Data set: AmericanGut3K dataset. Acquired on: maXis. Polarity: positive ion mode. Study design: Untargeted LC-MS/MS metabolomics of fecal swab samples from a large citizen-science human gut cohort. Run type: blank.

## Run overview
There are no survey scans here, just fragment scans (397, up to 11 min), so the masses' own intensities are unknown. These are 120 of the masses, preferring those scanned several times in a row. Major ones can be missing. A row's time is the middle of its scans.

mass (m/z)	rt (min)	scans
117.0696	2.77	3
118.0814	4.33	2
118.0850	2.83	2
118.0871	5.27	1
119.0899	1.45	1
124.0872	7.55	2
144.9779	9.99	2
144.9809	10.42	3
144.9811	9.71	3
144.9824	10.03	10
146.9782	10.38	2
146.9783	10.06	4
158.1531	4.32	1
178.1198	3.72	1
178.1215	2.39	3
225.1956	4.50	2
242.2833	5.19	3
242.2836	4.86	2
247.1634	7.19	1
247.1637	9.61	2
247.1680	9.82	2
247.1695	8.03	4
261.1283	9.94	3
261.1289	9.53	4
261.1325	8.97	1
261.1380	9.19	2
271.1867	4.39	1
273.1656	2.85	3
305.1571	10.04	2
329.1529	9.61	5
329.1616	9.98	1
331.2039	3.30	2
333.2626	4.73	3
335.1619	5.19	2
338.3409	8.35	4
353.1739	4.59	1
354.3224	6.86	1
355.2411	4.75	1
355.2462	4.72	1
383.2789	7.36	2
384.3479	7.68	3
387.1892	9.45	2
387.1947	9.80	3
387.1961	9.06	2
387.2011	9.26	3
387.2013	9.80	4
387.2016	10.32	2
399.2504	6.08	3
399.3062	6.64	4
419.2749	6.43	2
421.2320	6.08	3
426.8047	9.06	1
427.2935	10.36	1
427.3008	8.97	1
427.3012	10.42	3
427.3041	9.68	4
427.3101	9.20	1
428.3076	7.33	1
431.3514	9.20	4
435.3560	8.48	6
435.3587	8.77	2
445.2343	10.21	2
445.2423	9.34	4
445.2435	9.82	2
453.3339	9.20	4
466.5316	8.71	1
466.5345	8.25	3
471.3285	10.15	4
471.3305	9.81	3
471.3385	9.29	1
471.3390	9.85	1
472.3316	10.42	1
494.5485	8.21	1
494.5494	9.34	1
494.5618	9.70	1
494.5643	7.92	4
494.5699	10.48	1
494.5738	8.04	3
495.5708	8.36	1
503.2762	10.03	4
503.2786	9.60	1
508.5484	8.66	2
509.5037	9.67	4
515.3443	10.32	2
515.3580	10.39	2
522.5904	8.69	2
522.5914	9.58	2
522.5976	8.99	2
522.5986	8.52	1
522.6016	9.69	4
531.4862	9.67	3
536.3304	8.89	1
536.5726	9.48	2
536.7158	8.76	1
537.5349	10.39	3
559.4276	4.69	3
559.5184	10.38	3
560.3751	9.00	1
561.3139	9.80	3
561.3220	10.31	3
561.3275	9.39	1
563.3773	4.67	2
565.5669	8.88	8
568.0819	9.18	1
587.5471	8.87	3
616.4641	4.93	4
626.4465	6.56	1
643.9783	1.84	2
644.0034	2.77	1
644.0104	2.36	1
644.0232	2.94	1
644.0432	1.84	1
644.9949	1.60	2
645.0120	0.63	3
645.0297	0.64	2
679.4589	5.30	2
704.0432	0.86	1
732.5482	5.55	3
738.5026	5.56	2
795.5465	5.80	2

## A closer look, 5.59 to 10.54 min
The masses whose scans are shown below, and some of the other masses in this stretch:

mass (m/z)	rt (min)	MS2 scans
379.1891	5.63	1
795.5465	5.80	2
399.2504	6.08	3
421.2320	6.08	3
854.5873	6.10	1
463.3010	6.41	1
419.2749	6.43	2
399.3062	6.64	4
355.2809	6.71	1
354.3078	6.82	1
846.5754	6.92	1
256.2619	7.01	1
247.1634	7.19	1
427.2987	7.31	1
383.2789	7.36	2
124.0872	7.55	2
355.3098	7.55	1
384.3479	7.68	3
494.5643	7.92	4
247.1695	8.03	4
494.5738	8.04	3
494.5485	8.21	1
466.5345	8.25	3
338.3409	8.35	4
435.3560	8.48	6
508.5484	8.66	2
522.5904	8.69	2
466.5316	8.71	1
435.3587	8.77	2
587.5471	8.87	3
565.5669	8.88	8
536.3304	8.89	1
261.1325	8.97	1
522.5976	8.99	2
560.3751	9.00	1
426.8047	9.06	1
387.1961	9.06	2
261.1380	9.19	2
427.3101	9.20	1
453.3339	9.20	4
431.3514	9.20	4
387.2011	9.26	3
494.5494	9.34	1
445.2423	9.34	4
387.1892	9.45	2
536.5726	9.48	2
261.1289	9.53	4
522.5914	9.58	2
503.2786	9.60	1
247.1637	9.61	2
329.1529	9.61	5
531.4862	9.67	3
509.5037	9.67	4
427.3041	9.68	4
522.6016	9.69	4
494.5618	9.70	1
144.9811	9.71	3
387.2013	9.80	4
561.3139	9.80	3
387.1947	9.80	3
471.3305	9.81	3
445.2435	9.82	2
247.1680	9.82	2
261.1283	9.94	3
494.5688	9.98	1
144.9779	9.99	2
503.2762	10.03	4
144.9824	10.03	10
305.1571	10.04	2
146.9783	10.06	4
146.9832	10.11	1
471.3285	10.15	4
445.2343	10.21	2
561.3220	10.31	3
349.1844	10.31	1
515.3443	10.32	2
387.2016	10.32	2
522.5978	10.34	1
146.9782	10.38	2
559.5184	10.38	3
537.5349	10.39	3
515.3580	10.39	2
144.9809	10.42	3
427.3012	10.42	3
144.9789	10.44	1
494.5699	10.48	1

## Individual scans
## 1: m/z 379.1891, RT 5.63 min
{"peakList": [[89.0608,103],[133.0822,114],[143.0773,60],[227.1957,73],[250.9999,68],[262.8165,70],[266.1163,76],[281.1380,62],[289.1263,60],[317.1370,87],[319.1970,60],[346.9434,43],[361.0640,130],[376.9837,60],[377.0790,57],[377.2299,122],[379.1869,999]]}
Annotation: Tentative composition C22H28NaO4+. This scan alone may not settle the call.

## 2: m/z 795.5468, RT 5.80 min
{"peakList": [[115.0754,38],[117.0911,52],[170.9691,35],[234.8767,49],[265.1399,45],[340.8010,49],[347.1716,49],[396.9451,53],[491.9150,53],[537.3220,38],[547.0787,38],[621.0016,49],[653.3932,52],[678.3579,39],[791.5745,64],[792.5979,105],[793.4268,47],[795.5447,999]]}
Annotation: Tentative composition C39H80NaO14+. Another ion of the same compound would help confirm this.

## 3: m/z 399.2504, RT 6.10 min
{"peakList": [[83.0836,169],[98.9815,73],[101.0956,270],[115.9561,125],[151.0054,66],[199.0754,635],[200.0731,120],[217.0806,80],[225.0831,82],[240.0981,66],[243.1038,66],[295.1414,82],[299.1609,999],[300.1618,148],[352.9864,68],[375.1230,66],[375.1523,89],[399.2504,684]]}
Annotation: Tentatively Tri(butoxyethyl)phosphate, CCCCOCCOP(=O)(OCCOCCCC)OCCOCCCC (C18H39O7P, [M+H]+). Class: Organic phosphoric acids and derivatives. This scan alone may not settle the call.
Peak assignments: 101.0956 = C6H13O+; 299.1609 = C12H28O6P+ (loss of C6H12O); 399.2504 = precursor
Ranked candidates for C18H39O7P [M+H]+: Tri(butoxyethyl)phosphate, CCCCOCCOP(=O)(OCCOCCCC)OCCOCCCC 0.67; tris[1-(2-methylpropoxy)ethyl] phosphate, CC(C)COC(C)OP(=O)(OC(C)OCC(C)C)OC(C)OCC(C)C 0.06; not listed 0.27

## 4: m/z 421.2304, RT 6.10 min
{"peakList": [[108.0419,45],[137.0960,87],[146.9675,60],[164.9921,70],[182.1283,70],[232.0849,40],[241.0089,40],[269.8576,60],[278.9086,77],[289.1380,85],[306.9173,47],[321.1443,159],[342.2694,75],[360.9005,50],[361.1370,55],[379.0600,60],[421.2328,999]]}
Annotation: Appears at about the same time as scan 3, and together they fit one molecule, C18H39O7P, as [M+H]+ there and [M+Na]+ here. The ion is then C18H39NaO7P+.

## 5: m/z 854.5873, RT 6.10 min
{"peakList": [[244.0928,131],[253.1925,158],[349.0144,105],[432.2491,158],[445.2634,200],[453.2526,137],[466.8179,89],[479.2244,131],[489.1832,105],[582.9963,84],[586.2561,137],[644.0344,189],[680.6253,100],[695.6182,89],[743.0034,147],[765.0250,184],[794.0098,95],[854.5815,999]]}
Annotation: Tentative composition C43H84NO15+. This scan alone may not settle the call.

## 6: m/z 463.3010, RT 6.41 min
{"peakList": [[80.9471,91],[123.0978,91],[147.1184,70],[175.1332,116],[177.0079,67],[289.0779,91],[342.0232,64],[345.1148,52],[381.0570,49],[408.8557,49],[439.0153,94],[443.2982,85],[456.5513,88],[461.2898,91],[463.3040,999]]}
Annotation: Tentative composition C25H44NaO6+. Another ion of the same compound would help confirm this.

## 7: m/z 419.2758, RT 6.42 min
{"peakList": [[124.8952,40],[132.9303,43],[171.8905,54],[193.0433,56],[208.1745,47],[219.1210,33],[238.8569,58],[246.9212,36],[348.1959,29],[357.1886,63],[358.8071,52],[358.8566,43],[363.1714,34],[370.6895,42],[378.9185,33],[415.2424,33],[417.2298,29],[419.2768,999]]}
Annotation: Tentative composition C23H40NaO5+. Another ion of the same compound would help confirm this.

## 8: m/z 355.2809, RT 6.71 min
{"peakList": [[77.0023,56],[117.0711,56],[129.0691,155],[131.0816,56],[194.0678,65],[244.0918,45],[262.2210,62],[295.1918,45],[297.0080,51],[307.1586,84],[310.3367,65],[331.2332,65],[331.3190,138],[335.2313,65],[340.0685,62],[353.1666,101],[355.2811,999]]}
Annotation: Tentative composition C19H40NaO4+. Another ion of the same compound would help confirm this.

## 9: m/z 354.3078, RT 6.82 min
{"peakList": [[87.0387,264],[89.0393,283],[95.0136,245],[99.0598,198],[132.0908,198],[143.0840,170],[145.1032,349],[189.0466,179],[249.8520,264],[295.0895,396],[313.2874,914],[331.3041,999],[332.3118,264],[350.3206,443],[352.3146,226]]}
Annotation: Small ions: 95.0136 C5H3O2+, 89.0393 C7H5+.

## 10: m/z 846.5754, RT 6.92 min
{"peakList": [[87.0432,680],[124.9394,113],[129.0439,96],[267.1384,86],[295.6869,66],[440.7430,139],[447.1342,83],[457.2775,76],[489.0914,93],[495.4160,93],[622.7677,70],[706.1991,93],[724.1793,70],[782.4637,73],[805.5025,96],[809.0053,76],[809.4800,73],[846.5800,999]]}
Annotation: Small ions: 129.0439 C8H5N2+, 87.0432 C4H7O2+.

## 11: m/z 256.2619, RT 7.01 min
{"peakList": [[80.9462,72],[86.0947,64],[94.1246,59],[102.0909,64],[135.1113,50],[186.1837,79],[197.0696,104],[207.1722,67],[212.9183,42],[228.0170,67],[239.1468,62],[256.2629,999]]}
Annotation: Composition C16H34NO+; not identified further. This scan alone may not settle the call.

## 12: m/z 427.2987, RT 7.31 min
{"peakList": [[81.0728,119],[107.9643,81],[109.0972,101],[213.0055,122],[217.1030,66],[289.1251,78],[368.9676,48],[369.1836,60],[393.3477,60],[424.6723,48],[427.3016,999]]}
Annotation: Tentative composition C31H39O+.

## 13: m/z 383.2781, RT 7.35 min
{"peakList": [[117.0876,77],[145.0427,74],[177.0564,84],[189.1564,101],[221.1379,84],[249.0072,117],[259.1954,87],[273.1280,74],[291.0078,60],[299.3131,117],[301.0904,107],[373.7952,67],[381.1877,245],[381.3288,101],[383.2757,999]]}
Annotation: Tentative composition C22H39O5+. This scan alone may not settle the call.

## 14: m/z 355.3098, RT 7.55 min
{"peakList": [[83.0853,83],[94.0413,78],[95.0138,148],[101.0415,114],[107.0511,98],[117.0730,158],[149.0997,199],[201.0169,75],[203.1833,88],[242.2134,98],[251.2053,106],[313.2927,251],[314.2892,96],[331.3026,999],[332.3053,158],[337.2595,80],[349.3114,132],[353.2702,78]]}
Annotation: Small ions: 83.0853 C6H11+.

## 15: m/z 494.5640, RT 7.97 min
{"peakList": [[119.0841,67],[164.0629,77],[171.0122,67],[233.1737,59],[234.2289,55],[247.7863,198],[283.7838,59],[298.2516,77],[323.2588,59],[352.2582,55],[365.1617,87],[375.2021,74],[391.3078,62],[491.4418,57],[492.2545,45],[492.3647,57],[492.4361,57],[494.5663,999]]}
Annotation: Tentative composition C34H72N+. This scan alone may not settle the call.

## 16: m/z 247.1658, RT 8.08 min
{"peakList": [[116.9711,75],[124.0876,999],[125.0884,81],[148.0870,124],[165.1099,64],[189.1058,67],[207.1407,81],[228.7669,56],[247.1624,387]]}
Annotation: Tentative composition C12H19N6+. This scan alone may not settle the call.
Peak assignments: 124.0876 = C6H10N3+ (loss of C6H9N3); 148.0870 = C8H10N3+ (loss of C4H9N3)

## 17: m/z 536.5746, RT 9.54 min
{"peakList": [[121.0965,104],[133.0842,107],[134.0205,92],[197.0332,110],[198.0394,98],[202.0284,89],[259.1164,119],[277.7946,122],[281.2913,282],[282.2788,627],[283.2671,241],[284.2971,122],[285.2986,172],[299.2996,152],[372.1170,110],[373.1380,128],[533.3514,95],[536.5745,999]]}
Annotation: Tentative composition C36H74NO+. This scan alone may not settle the call.

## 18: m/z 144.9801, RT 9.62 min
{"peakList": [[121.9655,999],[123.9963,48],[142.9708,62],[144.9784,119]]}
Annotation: Reads as inorganic or metal-containing ion. This scan alone may not settle the call.

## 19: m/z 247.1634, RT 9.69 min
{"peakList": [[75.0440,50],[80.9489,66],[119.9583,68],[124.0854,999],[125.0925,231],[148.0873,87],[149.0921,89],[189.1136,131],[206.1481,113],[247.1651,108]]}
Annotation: Composition C11H23N2O4+; not identified further. This scan alone may not settle the call.

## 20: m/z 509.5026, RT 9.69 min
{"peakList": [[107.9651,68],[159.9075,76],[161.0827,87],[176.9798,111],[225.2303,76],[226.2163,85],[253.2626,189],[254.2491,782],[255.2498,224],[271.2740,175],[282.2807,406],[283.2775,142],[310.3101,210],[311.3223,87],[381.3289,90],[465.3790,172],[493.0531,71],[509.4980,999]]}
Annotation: Unknown.

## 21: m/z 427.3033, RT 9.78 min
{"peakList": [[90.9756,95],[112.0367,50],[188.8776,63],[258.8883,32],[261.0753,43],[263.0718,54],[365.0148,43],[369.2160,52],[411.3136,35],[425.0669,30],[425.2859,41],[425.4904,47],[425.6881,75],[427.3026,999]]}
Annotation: Tentative composition C22H44NaO6+. This scan alone may not settle the call.

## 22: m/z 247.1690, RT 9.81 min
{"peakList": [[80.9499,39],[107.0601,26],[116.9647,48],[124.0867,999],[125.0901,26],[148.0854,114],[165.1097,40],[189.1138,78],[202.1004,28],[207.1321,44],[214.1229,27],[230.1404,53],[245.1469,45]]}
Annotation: Composition C16H23O2+; not identified further. This scan alone may not settle the call. Some main peaks are unassigned, so the spectrum may be mixed.

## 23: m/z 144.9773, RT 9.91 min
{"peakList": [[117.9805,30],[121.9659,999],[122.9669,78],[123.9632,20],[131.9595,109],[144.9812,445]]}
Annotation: Reads as inorganic or metal-containing ion. This scan alone may not settle the call.

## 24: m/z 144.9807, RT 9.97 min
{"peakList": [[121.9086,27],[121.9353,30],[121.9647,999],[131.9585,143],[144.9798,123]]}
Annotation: Tentative composition C2H7ClO3P+. This scan alone may not settle the call. Some main peaks are unassigned, so the spectrum may be mixed.

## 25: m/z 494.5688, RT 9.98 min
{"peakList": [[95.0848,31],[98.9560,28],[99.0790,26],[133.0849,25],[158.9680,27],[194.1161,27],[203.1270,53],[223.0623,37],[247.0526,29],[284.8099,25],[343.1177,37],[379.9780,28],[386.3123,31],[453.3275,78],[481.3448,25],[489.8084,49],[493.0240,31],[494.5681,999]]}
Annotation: Tentative composition C34H72N+. This scan alone may not settle the call.

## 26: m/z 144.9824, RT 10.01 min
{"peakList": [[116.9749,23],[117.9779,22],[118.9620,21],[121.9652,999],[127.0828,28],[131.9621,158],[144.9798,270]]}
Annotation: Reads as inorganic or metal-containing ion.

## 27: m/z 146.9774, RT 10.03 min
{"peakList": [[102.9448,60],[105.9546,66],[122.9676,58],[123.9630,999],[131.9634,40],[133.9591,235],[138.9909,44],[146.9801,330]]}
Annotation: Reads as inorganic or metal-containing ion.

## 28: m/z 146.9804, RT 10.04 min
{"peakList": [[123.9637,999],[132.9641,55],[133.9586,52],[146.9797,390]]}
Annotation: Reads as inorganic or metal-containing ion.

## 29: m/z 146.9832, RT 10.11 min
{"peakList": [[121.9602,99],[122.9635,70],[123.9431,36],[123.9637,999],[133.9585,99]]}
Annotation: Reads as inorganic or metal-containing ion.

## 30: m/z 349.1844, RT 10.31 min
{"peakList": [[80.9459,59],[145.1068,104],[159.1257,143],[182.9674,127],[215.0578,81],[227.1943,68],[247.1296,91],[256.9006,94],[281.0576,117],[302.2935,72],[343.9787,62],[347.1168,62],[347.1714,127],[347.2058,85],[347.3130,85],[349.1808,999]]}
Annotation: Tentative composition C18H23F2N4O+. This scan alone may not settle the call.

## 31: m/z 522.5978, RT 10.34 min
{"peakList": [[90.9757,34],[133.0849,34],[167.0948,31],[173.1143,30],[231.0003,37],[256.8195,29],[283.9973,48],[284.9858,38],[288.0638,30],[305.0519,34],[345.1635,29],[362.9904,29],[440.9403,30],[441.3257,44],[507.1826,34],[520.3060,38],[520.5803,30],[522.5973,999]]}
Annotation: Tentative composition C36H76N+.

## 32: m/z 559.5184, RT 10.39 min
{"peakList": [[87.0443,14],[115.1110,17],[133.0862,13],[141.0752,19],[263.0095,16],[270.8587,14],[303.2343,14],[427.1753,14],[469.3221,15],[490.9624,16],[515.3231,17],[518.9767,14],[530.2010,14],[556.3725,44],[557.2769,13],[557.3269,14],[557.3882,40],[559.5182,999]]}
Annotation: Tentative composition C34H68N2NaO2+. Another ion of the same compound would help confirm this.

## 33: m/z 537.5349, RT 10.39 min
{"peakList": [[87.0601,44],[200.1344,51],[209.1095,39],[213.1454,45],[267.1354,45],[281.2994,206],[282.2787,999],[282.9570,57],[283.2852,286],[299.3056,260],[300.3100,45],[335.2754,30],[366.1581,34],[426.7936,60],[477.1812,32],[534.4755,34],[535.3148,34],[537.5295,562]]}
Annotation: Ranked ion formulas (unconfirmed): C34H69N2O2+ 0.21.

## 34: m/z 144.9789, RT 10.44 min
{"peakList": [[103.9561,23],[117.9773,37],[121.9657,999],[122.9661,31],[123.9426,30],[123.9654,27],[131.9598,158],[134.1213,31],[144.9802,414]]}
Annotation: Reads as inorganic or metal-containing ion.

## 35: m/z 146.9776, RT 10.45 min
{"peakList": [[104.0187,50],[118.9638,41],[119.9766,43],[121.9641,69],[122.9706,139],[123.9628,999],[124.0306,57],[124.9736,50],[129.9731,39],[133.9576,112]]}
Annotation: Reads as inorganic or metal-containing ion.

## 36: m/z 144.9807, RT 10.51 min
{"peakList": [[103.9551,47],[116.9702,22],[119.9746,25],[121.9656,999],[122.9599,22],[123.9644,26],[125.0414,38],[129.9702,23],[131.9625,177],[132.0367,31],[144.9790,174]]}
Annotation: Reads as inorganic or metal-containing ion.

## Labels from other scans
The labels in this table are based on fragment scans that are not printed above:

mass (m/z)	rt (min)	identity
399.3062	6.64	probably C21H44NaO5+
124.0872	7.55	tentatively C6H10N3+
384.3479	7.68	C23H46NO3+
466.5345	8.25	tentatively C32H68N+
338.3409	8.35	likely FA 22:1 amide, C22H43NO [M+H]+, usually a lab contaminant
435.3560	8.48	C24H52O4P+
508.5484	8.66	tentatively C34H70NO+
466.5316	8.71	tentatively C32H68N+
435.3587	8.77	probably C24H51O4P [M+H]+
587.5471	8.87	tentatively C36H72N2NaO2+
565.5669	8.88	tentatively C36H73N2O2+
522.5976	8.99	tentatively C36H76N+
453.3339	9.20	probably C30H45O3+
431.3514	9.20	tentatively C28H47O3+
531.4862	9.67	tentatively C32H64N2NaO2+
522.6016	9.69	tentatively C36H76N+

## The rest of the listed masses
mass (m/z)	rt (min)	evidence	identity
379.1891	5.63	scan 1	tentatively C22H28NaO4+
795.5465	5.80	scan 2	tentatively C39H80NaO14+
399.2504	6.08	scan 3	tentatively Tri(butoxyethyl)phosphate, C18H39O7P [M+H]+, usually a lab contaminant
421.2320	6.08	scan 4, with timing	probably [M+Na]+ of the molecule that gives 399.2504 (tentatively Tri(butoxyethyl)phosphate), usually a lab contaminant
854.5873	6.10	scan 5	tentatively C43H84NO15+
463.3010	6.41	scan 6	tentatively C25H44NaO6+
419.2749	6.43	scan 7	tentatively C23H40NaO5+
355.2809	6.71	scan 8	tentatively C19H40NaO4+
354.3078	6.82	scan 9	no label
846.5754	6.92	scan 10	no label
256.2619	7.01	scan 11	probably C16H34NO+
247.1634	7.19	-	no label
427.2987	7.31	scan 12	tentatively C31H39O+
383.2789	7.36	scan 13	tentatively C22H39O5+
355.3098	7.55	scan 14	no label
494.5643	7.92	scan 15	tentatively C34H72N+
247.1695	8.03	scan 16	tentatively C12H19N6+
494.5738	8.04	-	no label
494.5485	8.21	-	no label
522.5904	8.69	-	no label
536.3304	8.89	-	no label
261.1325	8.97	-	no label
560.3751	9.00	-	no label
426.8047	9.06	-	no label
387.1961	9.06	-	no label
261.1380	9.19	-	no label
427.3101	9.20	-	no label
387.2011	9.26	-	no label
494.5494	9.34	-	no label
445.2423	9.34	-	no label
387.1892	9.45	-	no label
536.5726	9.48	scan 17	tentatively C36H74NO+
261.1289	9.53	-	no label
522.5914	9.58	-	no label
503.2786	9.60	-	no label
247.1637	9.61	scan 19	probably C11H23N2O4+
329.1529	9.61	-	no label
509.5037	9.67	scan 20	no label
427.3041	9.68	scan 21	tentatively C22H44NaO6+
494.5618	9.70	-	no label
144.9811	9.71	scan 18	probably an inorganic or metal-containing ion
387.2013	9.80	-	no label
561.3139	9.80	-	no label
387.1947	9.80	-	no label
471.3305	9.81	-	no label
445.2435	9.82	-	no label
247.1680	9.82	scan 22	probably C16H23O2+ (the spectrum may be mixed)
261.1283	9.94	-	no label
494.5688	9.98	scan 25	tentatively C34H72N+
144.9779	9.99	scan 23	probably an inorganic or metal-containing ion
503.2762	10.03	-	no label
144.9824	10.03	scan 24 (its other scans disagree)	tentatively C2H7ClO3P+ (the spectrum may be mixed)
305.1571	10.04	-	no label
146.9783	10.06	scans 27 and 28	probably an inorganic or metal-containing ion
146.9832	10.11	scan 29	probably an inorganic or metal-containing ion
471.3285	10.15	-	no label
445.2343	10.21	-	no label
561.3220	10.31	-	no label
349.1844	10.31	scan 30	tentatively C18H23F2N4O+
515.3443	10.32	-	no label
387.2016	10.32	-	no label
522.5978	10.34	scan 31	tentatively C36H76N+
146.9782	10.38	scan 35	probably an inorganic or metal-containing ion
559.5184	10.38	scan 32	tentatively C34H68N2NaO2+
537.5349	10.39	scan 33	no label
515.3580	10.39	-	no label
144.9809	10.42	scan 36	probably an inorganic or metal-containing ion
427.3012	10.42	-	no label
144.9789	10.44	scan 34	probably an inorganic or metal-containing ion
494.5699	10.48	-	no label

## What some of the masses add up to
- At 6.08 min, 2 masses probably come from one molecule, tentatively Tri(butoxyethyl)phosphate (C18H39O7P), usually a lab contaminant: 399.2504 [M+H]+ and 421.2320 [M+Na]+.